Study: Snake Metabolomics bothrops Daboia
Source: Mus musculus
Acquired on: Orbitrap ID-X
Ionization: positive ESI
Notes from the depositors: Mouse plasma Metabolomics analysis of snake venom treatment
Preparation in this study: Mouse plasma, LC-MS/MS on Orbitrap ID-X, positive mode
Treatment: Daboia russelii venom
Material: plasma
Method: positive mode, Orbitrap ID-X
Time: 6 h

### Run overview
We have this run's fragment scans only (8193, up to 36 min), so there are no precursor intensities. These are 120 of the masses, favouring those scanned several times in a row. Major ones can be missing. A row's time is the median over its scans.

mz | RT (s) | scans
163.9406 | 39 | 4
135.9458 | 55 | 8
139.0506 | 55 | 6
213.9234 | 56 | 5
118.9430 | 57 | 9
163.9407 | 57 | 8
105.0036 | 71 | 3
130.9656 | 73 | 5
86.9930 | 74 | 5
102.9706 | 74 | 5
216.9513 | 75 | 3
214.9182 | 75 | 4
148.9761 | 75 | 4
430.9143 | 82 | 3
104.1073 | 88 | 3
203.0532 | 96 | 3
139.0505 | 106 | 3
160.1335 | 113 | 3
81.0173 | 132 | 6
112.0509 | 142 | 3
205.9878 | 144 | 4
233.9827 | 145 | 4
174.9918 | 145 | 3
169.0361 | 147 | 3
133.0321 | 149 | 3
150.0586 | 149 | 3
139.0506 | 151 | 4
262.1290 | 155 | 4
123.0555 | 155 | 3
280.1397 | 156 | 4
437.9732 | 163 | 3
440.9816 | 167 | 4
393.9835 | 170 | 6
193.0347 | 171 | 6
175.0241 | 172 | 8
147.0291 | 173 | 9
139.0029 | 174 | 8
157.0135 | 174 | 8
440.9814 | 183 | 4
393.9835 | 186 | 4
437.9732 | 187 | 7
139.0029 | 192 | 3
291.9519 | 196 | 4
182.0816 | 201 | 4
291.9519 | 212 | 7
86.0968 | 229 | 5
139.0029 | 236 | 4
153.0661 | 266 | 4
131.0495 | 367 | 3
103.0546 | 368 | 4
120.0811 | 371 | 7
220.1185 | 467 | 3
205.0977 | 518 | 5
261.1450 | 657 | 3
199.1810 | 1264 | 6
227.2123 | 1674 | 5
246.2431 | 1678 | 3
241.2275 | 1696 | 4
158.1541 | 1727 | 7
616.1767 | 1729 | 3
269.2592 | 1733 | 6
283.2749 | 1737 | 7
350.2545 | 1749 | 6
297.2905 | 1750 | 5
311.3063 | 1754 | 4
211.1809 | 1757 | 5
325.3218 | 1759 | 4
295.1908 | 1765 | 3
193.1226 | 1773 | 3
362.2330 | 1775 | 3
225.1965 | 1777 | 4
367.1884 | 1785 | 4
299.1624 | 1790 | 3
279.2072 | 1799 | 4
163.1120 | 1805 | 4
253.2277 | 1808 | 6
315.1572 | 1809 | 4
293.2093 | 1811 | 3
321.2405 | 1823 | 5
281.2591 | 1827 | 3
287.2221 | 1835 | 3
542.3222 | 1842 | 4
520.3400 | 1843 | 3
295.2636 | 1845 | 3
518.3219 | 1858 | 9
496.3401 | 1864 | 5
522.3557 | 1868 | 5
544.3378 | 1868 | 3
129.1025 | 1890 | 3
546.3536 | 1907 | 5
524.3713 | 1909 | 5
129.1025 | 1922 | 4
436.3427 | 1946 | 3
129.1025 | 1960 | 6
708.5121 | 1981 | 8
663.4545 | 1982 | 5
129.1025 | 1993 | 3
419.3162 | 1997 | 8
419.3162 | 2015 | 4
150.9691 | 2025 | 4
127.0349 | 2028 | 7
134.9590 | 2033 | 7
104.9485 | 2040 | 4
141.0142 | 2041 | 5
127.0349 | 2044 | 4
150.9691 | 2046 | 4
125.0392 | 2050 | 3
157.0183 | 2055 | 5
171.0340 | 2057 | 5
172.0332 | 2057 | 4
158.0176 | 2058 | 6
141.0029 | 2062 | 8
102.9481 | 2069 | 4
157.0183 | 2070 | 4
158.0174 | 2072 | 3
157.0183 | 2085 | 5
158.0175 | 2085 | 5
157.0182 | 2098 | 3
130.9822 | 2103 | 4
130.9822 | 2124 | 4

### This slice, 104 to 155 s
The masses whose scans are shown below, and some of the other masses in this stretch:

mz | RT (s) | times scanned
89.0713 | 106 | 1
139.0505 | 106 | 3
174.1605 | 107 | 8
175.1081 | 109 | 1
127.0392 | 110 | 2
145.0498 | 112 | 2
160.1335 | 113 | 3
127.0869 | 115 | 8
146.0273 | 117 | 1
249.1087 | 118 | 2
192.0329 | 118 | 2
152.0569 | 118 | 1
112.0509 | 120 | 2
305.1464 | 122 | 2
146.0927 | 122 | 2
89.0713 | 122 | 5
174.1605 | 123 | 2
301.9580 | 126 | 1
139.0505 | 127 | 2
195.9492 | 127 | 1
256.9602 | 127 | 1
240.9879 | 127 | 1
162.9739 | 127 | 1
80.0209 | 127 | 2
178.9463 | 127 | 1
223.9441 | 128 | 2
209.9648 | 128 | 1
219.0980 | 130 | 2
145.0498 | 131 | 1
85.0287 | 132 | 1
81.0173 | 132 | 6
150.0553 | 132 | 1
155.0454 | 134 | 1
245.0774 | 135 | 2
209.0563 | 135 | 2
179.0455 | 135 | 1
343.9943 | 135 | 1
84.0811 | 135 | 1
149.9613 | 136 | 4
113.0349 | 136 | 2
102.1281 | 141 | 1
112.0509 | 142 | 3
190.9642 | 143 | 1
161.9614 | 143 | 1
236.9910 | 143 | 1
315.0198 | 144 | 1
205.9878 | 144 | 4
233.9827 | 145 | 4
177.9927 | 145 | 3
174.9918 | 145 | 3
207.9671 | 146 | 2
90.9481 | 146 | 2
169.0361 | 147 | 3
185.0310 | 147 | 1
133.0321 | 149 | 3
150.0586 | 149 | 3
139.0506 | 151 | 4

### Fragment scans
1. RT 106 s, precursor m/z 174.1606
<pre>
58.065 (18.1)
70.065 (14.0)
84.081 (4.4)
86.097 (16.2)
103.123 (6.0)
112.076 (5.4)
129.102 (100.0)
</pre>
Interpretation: Ion formula C8H20N3O+; adduct and structure open. Estimated probability 1.00.
Peak assignments: 129.102 = C6H13N2O+ (C2H7N lost); 103.123 = C5H15N2+ (C3H5NO lost); 86.097 = C5H12N+ (C3H8N2O lost); 84.081 = C5H10N+ (C3H10N2O lost); 70.065 = C4H8N+; 58.065 = C3H8N+
Possible structures for C8H19N3O [M+H]+ (probability): 20% 1-[3-(dimethylamino)propyl]-3-ethylurea, CCNC(=O)NCCCN(C)C; 80% other

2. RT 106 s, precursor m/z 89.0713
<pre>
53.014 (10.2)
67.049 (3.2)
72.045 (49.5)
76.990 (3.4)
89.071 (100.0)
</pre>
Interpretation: Likely formula C3H8N2O ([M+H]+, ion C3H9N2O+). Estimated probability 0.91.
Peak assignments: 89.071 = C3H9N2O+ precursor; 72.045 = C3H6NO+ (NH3 lost)
Possible structures for C3H8N2O [M+H]+ (probability): 33% 1,1-Dimethylurea, CN(C)C(N)=O; 12% beta-alaninamide, NCCC(N)=O; 6% 1,1-diaminoprop-1-en-2-ol, CC(O)=C(N)N; 4% alaninamide, CC(N)C(N)=O; 45% other

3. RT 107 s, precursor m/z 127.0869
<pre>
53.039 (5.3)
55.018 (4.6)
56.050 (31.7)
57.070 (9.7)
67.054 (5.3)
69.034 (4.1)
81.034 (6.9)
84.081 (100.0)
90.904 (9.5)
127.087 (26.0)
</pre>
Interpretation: Likely formula C6H10N2O ([M+H]+, ion C6H11N2O+). Estimated probability 0.91.
Peak assignments: 127.087 = C6H11N2O+ precursor; 84.081 = C5H10N+ (HNCO lost); 81.034 = C5H5O+ (CH6N2 lost); 69.034 = C4H5O+ (C2H6N2 lost); 67.054 = C5H7+ (CH4N2O lost); 57.070 = C4H9+ (C2H2N2O lost); 56.050 = C3H6N+ (C3H5NO lost); 55.018 = C3H3O+ (C3H8N2 lost); 53.039 = C4H5+ (C2H6N2O lost)
Possible structures for C6H10N2O [M+H]+ (probability): 14% C=CC1NC(=O)NC1C (in silico); 10% 4-ethyl-5,6-dihydro-1H-pyrimidin-2-one, CCC1=NC(=O)NCC1; 6% 5-ethyl-3,4-dihydro-1H-pyrimidin-2-one, CCC1=CNC(=O)NC1; 4% 5-ethyl-4-methyl-1,3-oxazol-2-amine, CCc1oc(N)nc1C; 4% 4-ethyl-5-methyl-1,3-oxazol-2-amine, CCc1nc(N)oc1C; 62% other

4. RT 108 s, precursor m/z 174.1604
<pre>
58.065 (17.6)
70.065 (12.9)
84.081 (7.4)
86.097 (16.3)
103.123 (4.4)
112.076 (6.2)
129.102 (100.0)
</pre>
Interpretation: Ion formula C8H20N3O+; adduct and structure open. Estimated probability 1.00.
Peak assignments: 129.102 = C6H13N2O+ (C2H7N lost); 103.123 = C5H15N2+ (C3H5NO lost); 86.097 = C5H12N+ (C3H8N2O lost); 84.081 = C5H10N+ (C3H10N2O lost); 70.065 = C4H8N+; 58.065 = C3H8N+
Possible structures for C8H19N3O [M+H]+ (probability): 20% 1-[3-(dimethylamino)propyl]-3-ethylurea, CCNC(=O)NCCCN(C)C; 80% other

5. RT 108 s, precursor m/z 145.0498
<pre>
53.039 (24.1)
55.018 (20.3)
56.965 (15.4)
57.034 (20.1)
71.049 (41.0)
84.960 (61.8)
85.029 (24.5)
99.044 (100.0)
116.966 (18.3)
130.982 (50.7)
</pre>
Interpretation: Ion formula C6H9O4+; adduct and structure open. Estimated probability 1.00.
Peak assignments: 99.044 = C5H7O2+ (CH2O2 lost); 85.029 = C4H5O2+ (C2H4O2 lost); 71.049 = C4H7O+ (C2H2O3 lost); 57.034 = C3H5O+ (C3H4O3 lost); 55.018 = C3H3O+ (C3H6O3 lost); 53.039 = C4H5+ (C2H4O4 lost)

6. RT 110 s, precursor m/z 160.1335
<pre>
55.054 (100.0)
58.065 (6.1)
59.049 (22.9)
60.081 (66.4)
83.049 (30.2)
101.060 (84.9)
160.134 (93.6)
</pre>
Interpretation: Ion formula C8H18NO2+; adduct and structure open. Estimated probability 1.00.
Peak assignments: 160.134 = C8H18NO2+ precursor; 101.060 = C5H9O2+ (C3H9N lost); 83.049 = C5H7O+; 60.081 = C3H10N+; 59.049 = C3H7O+; 58.065 = C3H8N+; 55.054 = C4H7+

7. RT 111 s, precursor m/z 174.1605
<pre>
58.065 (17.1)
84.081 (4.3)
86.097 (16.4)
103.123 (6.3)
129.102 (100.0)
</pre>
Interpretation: Ion formula C8H20N3O+; adduct and structure open. Estimated probability 1.00.
Peak assignments: 129.102 = C6H13N2O+ (C2H7N lost); 103.123 = C5H15N2+ (C3H5NO lost); 86.097 = C5H12N+ (C3H8N2O lost); 84.081 = C5H10N+ (C3H10N2O lost); 58.065 = C3H8N+
Possible structures for C8H19N3O [M+H]+ (probability): 20% 1-[3-(dimethylamino)propyl]-3-ethylurea, CCNC(=O)NCCCN(C)C; 80% other

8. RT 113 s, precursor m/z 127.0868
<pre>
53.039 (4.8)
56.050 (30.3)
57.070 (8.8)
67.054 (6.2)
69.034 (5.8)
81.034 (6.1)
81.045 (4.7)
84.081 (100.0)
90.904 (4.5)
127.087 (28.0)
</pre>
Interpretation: Likely formula C6H10N2O ([M+H]+, ion C6H11N2O+). Estimated probability 0.91.
Peak assignments: 127.087 = C6H11N2O+ precursor; 84.081 = C5H10N+ (HNCO lost); 81.045 = C4H5N2+ (C2H6O lost); 81.034 = C5H5O+ (CH6N2 lost); 69.034 = C4H5O+ (C2H6N2 lost); 67.054 = C5H7+ (CH4N2O lost); 57.070 = C4H9+ (C2H2N2O lost); 56.050 = C3H6N+ (C3H5NO lost); 53.039 = C4H5+ (C2H6N2O lost)
Possible structures for C6H10N2O [M+H]+ (probability): 14% C=CC1NC(=O)NC1C (in silico); 10% 4-ethyl-5,6-dihydro-1H-pyrimidin-2-one, CCC1=NC(=O)NCC1; 6% 5-ethyl-3,4-dihydro-1H-pyrimidin-2-one, CCC1=CNC(=O)NC1; 4% 5-ethyl-4-methyl-1,3-oxazol-2-amine, CCc1oc(N)nc1C; 4% 4-ethyl-5-methyl-1,3-oxazol-2-amine, CCc1nc(N)oc1C; 62% other

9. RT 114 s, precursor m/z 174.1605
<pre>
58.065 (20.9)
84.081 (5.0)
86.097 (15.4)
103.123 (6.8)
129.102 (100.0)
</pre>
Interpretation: Ion formula C8H20N3O+; adduct and structure open. Estimated probability 0.99.
Peak assignments: 129.102 = C6H13N2O+ (C2H7N lost); 103.123 = C5H15N2+ (C3H5NO lost); 86.097 = C5H12N+ (C3H8N2O lost); 84.081 = C5H10N+ (C3H10N2O lost); 58.065 = C3H8N+

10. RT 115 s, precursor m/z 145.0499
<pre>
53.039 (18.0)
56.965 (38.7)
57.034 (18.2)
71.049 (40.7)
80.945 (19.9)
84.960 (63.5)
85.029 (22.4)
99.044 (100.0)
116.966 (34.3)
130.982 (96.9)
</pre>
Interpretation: Ion formula C6H9O4+; adduct and structure open. Estimated probability 1.00.
Peak assignments: 99.044 = C5H7O2+ (CH2O2 lost); 85.029 = C4H5O2+ (C2H4O2 lost); 71.049 = C4H7O+ (C2H2O3 lost); 57.034 = C3H5O+ (C3H4O3 lost); 53.039 = C4H5+ (C2H4O4 lost)

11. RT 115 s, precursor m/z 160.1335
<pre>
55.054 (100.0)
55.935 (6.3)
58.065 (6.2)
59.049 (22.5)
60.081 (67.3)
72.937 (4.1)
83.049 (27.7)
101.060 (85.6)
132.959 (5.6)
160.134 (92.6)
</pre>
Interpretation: Ion formula C8H18NO2+; adduct and structure open. Estimated probability 1.00.
Peak assignments: 160.134 = C8H18NO2+ precursor; 101.060 = C5H9O2+ (C3H9N lost); 83.049 = C5H7O+; 60.081 = C3H10N+; 59.049 = C3H7O+; 58.065 = C3H8N+; 55.054 = C4H7+

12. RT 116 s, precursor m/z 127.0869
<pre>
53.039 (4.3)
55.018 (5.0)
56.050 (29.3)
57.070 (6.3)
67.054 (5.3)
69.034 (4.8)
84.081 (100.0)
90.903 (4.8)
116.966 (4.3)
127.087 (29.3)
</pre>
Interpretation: Likely formula C6H10N2O ([M+H]+, ion C6H11N2O+). Estimated probability 0.91.
Peak assignments: 127.087 = C6H11N2O+ precursor; 84.081 = C5H10N+ (HNCO lost); 69.034 = C4H5O+ (C2H6N2 lost); 67.054 = C5H7+ (CH4N2O lost); 57.070 = C4H9+ (C2H2N2O lost); 56.050 = C3H6N+ (C3H5NO lost); 55.018 = C3H3O+ (C3H8N2 lost); 53.039 = C4H5+ (C2H6N2O lost)
Possible structures for C6H10N2O [M+H]+ (probability): 14% C=CC1NC(=O)NC1C (in silico); 10% 4-ethyl-5,6-dihydro-1H-pyrimidin-2-one, CCC1=NC(=O)NCC1; 6% 5-ethyl-3,4-dihydro-1H-pyrimidin-2-one, CCC1=CNC(=O)NC1; 4% 5-ethyl-4-methyl-1,3-oxazol-2-amine, CCc1oc(N)nc1C; 4% 4-ethyl-5-methyl-1,3-oxazol-2-amine, CCc1nc(N)oc1C; 62% other

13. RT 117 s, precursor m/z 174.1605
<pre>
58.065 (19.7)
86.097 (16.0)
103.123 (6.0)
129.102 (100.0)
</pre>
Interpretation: Ion formula C8H20N3O+; adduct and structure open. Estimated probability 1.00.
Peak assignments: 129.102 = C6H13N2O+ (C2H7N lost); 103.123 = C5H15N2+ (C3H5NO lost); 86.097 = C5H12N+ (C3H8N2O lost); 58.065 = C3H8N+
Possible structures for C8H19N3O [M+H]+ (probability): 20% 1-[3-(dimethylamino)propyl]-3-ethylurea, CCNC(=O)NCCCN(C)C; 80% other

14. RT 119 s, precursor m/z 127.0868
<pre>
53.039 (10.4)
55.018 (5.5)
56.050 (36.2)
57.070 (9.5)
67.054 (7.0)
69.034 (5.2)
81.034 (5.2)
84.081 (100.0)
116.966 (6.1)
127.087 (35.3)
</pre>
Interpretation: Likely formula C6H10N2O ([M+H]+, ion C6H11N2O+). Estimated probability 0.91.
Peak assignments: 127.087 = C6H11N2O+ precursor; 84.081 = C5H10N+ (HNCO lost); 81.034 = C5H5O+ (CH6N2 lost); 69.034 = C4H5O+ (C2H6N2 lost); 67.054 = C5H7+ (CH4N2O lost); 57.070 = C4H9+ (C2H2N2O lost); 56.050 = C3H6N+ (C3H5NO lost); 55.018 = C3H3O+ (C3H8N2 lost); 53.039 = C4H5+ (C2H6N2O lost)
Possible structures for C6H10N2O [M+H]+ (probability): 14% C=CC1NC(=O)NC1C (in silico); 10% 4-ethyl-5,6-dihydro-1H-pyrimidin-2-one, CCC1=NC(=O)NCC1; 6% 5-ethyl-3,4-dihydro-1H-pyrimidin-2-one, CCC1=CNC(=O)NC1; 4% 5-ethyl-4-methyl-1,3-oxazol-2-amine, CCc1oc(N)nc1C; 4% 4-ethyl-5-methyl-1,3-oxazol-2-amine, CCc1nc(N)oc1C; 62% other

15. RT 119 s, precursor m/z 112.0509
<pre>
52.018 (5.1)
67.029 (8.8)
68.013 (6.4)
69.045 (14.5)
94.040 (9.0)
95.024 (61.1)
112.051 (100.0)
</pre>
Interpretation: Putatively Cytosine (C4H5N3O, [M+H]+): Nc1ccnc(=O)[nH]1.
Peak assignments: 112.051 = C4H6N3O+ precursor; 95.024 = C4H3N2O+ (NH3 lost); 94.040 = C4H4N3+ (H2O lost); 69.045 = C3H5N2+ (HNCO lost); 68.013 = C3H2NO+ (CH4N2 lost); 67.029 = C3H3N2+ (CH3NO lost); 52.018 = C3H2N+ (CH4N2O lost)

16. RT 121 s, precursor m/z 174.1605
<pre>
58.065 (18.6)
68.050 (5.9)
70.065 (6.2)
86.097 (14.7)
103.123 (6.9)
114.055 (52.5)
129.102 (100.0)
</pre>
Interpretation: Ion formula C8H20N3O+; adduct and structure open. Estimated probability 0.99.
Peak assignments: 129.102 = C6H13N2O+ (C2H7N lost); 103.123 = C5H15N2+ (C3H5NO lost); 86.097 = C5H12N+ (C3H8N2O lost); 70.065 = C4H8N+; 68.050 = C4H6N+; 58.065 = C3H8N+

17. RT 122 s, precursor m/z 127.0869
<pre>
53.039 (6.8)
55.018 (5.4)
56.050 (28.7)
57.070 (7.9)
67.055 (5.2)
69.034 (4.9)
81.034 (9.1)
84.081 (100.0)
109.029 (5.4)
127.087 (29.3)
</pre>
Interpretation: Likely formula C6H10N2O ([M+H]+, ion C6H11N2O+). Estimated probability 0.91.
Peak assignments: 127.087 = C6H11N2O+ precursor; 84.081 = C5H10N+ (HNCO lost); 81.034 = C5H5O+ (CH6N2 lost); 69.034 = C4H5O+ (C2H6N2 lost); 67.055 = C5H7+ (CH4N2O lost); 57.070 = C4H9+ (C2H2N2O lost); 56.050 = C3H6N+ (C3H5NO lost); 55.018 = C3H3O+ (C3H8N2 lost); 53.039 = C4H5+ (C2H6N2O lost)
Possible structures for C6H10N2O [M+H]+ (probability): 14% C=CC1NC(=O)NC1C (in silico); 10% 4-ethyl-5,6-dihydro-1H-pyrimidin-2-one, CCC1=NC(=O)NCC1; 6% 5-ethyl-3,4-dihydro-1H-pyrimidin-2-one, CCC1=CNC(=O)NC1; 4% 5-ethyl-4-methyl-1,3-oxazol-2-amine, CCc1oc(N)nc1C; 4% 4-ethyl-5-methyl-1,3-oxazol-2-amine, CCc1nc(N)oc1C; 62% other

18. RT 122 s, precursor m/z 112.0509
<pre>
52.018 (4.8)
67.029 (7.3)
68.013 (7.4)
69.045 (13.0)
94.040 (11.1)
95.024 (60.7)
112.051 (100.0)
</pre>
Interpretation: C4H5N3O, seen as [M+H]+. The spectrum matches Cytosine, Nc1ccnc(=O)[nH]1 (MSI level 2).
Peak assignments: 112.051 = C4H6N3O+ precursor; 95.024 = C4H3N2O+ (NH3 lost); 94.040 = C4H4N3+ (H2O lost); 69.045 = C3H5N2+ (HNCO lost); 68.013 = C3H2NO+ (CH4N2 lost); 67.029 = C3H3N2+ (CH3NO lost); 52.018 = C3H2N+ (CH4N2O lost)

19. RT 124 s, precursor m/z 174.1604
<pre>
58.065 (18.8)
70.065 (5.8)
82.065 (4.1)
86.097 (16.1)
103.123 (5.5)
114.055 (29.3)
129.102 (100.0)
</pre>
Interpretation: Ion formula C8H20N3O+; adduct and structure open. Estimated probability 0.99.
Peak assignments: 129.102 = C6H13N2O+ (C2H7N lost); 103.123 = C5H15N2+ (C3H5NO lost); 86.097 = C5H12N+ (C3H8N2O lost); 82.065 = C5H8N+; 70.065 = C4H8N+; 58.065 = C3H8N+

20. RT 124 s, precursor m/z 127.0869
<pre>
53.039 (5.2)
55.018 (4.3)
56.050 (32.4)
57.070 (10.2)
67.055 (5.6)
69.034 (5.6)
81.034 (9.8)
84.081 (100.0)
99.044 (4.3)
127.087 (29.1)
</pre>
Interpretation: Likely formula C6H10N2O ([M+H]+, ion C6H11N2O+). Estimated probability 0.91.
Peak assignments: 127.087 = C6H11N2O+ precursor; 84.081 = C5H10N+ (HNCO lost); 81.034 = C5H5O+ (CH6N2 lost); 69.034 = C4H5O+ (C2H6N2 lost); 67.055 = C5H7+ (CH4N2O lost); 57.070 = C4H9+ (C2H2N2O lost); 56.050 = C3H6N+ (C3H5NO lost); 55.018 = C3H3O+ (C3H8N2 lost); 53.039 = C4H5+ (C2H6N2O lost)
Possible structures for C6H10N2O [M+H]+ (probability): 14% C=CC1NC(=O)NC1C (in silico); 10% 4-ethyl-5,6-dihydro-1H-pyrimidin-2-one, CCC1=NC(=O)NCC1; 6% 5-ethyl-3,4-dihydro-1H-pyrimidin-2-one, CCC1=CNC(=O)NC1; 4% 5-ethyl-4-methyl-1,3-oxazol-2-amine, CCc1oc(N)nc1C; 4% 4-ethyl-5-methyl-1,3-oxazol-2-amine, CCc1nc(N)oc1C; 62% other

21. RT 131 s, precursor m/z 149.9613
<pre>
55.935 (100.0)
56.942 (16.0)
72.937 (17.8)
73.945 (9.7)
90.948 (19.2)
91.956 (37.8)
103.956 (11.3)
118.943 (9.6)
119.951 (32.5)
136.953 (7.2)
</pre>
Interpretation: Likely inorganic or metal-containing ion. Estimated probability 0.80.

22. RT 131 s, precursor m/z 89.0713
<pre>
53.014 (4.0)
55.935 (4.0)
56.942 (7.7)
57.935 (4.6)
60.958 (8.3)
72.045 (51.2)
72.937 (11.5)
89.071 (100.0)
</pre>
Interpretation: Likely formula C3H8N2O ([M+H]+, ion C3H9N2O+). Estimated probability 0.82.
Peak assignments: 89.071 = C3H9N2O+ precursor; 72.045 = C3H6NO+ (NH3 lost)
Possible structures for C3H8N2O [M+H]+ (probability): 15% 1,1-Dimethylurea, CN(C)C(N)=O; 8% ethylurea, CCNC(N)=O; 6% alaninamide, CC(N)C(N)=O; 5% beta-alaninamide, NCCC(N)=O; 66% other

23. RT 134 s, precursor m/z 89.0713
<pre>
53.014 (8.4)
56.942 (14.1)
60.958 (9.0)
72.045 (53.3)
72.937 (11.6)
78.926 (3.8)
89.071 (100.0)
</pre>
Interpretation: Likely formula C3H8N2O ([M+H]+, ion C3H9N2O+). Estimated probability 0.81.
Peak assignments: 89.071 = C3H9N2O+ precursor; 72.045 = C3H6NO+ (NH3 lost)
Possible structures for C3H8N2O [M+H]+ (probability): 15% 1,1-Dimethylurea, CN(C)C(N)=O; 8% ethylurea, CCNC(N)=O; 6% alaninamide, CC(N)C(N)=O; 5% beta-alaninamide, NCCC(N)=O; 66% other

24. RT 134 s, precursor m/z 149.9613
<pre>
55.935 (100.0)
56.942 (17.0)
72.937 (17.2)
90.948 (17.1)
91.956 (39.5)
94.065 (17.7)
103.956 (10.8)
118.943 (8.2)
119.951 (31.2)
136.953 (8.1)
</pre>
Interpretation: Likely inorganic or metal-containing ion. Estimated probability 0.80.

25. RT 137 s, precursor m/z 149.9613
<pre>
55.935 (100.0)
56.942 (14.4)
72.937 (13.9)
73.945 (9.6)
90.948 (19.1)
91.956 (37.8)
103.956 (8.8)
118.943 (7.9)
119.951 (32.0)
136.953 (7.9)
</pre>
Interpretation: Likely inorganic or metal-containing ion. Estimated probability 0.80.

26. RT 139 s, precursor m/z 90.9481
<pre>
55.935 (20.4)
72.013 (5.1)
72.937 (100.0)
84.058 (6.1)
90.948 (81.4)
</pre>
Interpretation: Likely iron adduct ion: FeH3O2+. A better scan would help confirm this. Estimated probability 0.92.

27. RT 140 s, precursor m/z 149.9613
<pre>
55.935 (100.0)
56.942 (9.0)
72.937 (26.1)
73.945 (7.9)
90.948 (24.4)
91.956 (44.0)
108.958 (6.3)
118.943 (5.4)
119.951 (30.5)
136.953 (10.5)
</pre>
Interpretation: Likely inorganic or metal-containing ion. Estimated probability 0.80.

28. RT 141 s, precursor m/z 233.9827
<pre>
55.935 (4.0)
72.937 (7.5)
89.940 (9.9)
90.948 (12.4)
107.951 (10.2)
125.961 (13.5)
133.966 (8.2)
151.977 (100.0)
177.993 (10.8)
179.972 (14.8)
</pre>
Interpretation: Likely inorganic or metal-containing ion. Estimated probability 0.80.

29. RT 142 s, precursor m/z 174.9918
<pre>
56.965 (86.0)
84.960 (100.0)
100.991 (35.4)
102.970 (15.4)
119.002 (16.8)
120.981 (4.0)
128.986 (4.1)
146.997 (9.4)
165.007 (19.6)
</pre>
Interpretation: Likely calcium adduct ion: CaC4H7O5+. Estimated probability 0.93.

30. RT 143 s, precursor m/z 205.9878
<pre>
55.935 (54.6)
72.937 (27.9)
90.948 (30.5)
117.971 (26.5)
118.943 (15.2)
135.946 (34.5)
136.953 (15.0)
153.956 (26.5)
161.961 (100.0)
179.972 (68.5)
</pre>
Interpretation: Likely inorganic or metal-containing ion. Estimated probability 0.80.

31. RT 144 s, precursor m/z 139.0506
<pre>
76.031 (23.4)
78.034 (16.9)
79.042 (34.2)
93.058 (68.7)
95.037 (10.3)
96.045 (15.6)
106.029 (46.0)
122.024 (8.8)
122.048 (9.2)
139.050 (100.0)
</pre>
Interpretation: Ion formula C6H7N2O2+; adduct and structure open.

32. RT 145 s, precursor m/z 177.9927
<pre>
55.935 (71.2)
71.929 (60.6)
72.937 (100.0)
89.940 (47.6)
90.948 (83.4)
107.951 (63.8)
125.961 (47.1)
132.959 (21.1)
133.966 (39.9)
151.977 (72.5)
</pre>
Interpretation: Likely inorganic or metal-containing ion. Estimated probability 0.80.

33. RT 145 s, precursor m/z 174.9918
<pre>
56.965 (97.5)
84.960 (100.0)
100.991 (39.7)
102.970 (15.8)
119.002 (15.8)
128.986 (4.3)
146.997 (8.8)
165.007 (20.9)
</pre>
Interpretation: Likely calcium adduct ion: CaC4H7O5+. Estimated probability 0.93.

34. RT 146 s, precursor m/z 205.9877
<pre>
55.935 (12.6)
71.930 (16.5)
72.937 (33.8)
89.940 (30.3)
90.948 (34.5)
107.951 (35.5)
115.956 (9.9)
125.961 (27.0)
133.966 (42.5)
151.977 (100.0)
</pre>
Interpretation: Likely inorganic or metal-containing ion. Estimated probability 0.80.

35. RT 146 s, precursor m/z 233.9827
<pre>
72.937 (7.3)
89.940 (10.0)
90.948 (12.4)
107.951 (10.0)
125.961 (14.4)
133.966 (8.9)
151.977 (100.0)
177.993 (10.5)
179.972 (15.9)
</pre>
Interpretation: Likely inorganic or metal-containing ion. Estimated probability 0.80.

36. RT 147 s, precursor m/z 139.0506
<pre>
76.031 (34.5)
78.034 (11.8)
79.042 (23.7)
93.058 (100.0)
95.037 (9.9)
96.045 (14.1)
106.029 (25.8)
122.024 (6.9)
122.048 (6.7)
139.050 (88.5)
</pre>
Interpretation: Ion formula C6H7N2O2+; adduct and structure open.

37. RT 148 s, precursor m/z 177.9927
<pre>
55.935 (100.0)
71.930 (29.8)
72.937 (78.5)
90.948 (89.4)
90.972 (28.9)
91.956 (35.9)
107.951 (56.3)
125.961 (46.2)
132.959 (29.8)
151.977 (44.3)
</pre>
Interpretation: Likely inorganic or metal-containing ion. Estimated probability 0.80.

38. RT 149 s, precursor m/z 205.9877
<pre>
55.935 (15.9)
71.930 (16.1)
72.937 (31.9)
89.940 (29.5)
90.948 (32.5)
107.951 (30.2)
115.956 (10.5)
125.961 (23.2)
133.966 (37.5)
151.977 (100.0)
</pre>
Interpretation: Likely inorganic or metal-containing ion. Estimated probability 0.80.

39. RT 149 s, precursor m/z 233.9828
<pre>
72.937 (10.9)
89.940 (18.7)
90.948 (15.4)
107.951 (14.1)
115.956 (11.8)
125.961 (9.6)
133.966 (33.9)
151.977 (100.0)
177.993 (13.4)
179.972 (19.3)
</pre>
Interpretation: Likely inorganic or metal-containing ion. Estimated probability 0.80.

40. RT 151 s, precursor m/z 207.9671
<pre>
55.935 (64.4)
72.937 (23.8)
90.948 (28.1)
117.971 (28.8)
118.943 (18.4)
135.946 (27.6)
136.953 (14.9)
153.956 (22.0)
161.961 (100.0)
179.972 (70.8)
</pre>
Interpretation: Likely inorganic or metal-containing ion. Estimated probability 0.80.

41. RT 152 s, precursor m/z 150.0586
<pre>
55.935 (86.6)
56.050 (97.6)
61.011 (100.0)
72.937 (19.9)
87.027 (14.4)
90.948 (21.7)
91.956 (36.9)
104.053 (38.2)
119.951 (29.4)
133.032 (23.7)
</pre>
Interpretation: [M+H]+ of C5H11NO2S, probably Methionine, CSCCC(N)C(=O)O. Estimated probability 0.82. Likely class: Carboxylic acids and derivatives.
Peak assignments: 133.032 = C5H9O2S+ (NH3 lost); 104.053 = C4H10NS+ (CH2O2 lost); 87.027 = C4H7S+ (CH5NO2 lost); 61.011 = C2H5S+ (C3H7NO2 lost); 56.050 = C3H6N+ (C2H6O2S lost)
Possible structures for C5H11NO2S [M+H]+ (probability): 82% Methionine, CSCCC(N)C(=O)O; 18% other

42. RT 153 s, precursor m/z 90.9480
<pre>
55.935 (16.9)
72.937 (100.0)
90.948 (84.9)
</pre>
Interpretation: Likely inorganic or metal-containing ion. A better scan would help confirm this. Estimated probability 0.78.

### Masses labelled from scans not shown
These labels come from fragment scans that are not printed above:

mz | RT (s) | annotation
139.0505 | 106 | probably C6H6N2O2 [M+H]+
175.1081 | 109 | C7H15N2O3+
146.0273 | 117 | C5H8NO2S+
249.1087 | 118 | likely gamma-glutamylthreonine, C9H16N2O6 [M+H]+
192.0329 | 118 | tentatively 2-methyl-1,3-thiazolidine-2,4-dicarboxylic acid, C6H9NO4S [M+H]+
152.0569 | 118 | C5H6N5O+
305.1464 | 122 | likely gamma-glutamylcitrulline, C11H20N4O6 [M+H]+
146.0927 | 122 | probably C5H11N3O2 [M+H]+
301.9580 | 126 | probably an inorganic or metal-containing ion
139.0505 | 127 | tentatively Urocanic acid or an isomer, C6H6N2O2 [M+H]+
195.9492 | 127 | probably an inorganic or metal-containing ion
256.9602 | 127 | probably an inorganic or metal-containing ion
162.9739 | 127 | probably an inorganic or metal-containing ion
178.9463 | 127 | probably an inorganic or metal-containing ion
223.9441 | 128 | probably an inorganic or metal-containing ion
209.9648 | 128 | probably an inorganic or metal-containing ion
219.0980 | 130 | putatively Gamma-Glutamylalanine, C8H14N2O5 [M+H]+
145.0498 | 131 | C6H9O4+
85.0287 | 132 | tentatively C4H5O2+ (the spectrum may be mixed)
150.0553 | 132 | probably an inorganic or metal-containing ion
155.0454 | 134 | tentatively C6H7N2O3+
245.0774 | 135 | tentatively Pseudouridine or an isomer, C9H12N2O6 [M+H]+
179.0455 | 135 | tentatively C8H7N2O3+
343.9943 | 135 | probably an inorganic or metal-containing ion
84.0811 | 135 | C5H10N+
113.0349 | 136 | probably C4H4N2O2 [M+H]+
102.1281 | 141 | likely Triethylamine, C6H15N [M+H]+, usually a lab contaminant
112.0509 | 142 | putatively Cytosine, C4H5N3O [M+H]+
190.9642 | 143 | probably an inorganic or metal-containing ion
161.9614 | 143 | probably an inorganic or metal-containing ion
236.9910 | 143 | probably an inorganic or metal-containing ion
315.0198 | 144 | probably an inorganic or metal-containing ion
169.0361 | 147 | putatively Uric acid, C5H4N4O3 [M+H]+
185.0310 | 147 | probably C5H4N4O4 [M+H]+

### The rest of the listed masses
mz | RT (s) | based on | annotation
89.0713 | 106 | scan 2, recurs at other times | probably C3H8N2O [M+H]+ (perhaps background, or a peak's tail)
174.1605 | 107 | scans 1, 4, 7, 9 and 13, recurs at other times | C8H20N3O+ (perhaps background, or a peak's tail)
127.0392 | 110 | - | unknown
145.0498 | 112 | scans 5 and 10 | C6H9O4+
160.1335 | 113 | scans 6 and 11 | C8H18NO2+
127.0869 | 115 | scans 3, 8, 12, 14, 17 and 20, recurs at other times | probably C6H10N2O [M+H]+ (perhaps background, or a peak's tail)
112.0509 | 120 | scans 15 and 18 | putatively Cytosine, C4H5N3O [M+H]+
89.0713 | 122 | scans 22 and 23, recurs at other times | probably C3H8N2O [M+H]+ (perhaps background, or a peak's tail)
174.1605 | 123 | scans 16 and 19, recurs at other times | C8H20N3O+ (perhaps background, or a peak's tail)
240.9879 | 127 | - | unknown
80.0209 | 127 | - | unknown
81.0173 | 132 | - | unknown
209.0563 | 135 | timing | probably [M+H-2H2O]+ of the molecule that gives 245.0774 (tentatively Pseudouridine or an isomer)
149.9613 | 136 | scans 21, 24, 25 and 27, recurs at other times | probably an inorganic or metal-containing ion (perhaps background, or a peak's tail)
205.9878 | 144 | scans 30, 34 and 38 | probably an inorganic or metal-containing ion
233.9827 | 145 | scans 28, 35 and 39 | probably an inorganic or metal-containing ion
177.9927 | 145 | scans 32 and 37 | probably an inorganic or metal-containing ion
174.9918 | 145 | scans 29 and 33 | probably a calcium adduct ion
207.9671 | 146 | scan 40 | probably an inorganic or metal-containing ion
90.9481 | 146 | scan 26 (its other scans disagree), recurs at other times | probably an iron adduct ion (perhaps background, or a peak's tail)
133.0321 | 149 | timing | probably [M+H-NH3]+ of the molecule that gives 150.0586 (likely Methionine)
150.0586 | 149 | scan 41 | likely Methionine, C5H11NO2S [M+H]+
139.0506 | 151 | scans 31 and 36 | probably C6H7N2O2+

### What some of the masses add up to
- At 135 s, 2 masses probably come from one molecule, tentatively Pseudouridine or an isomer (C9H12N2O6): 245.0774 [M+H]+ and 209.0563 [M+H-2H2O]+.
- At 149 s, 2 masses probably come from one molecule, likely Methionine (C5H11NO2S): 150.0586 [M+H]+ and 133.0321 [M+H-NH3]+.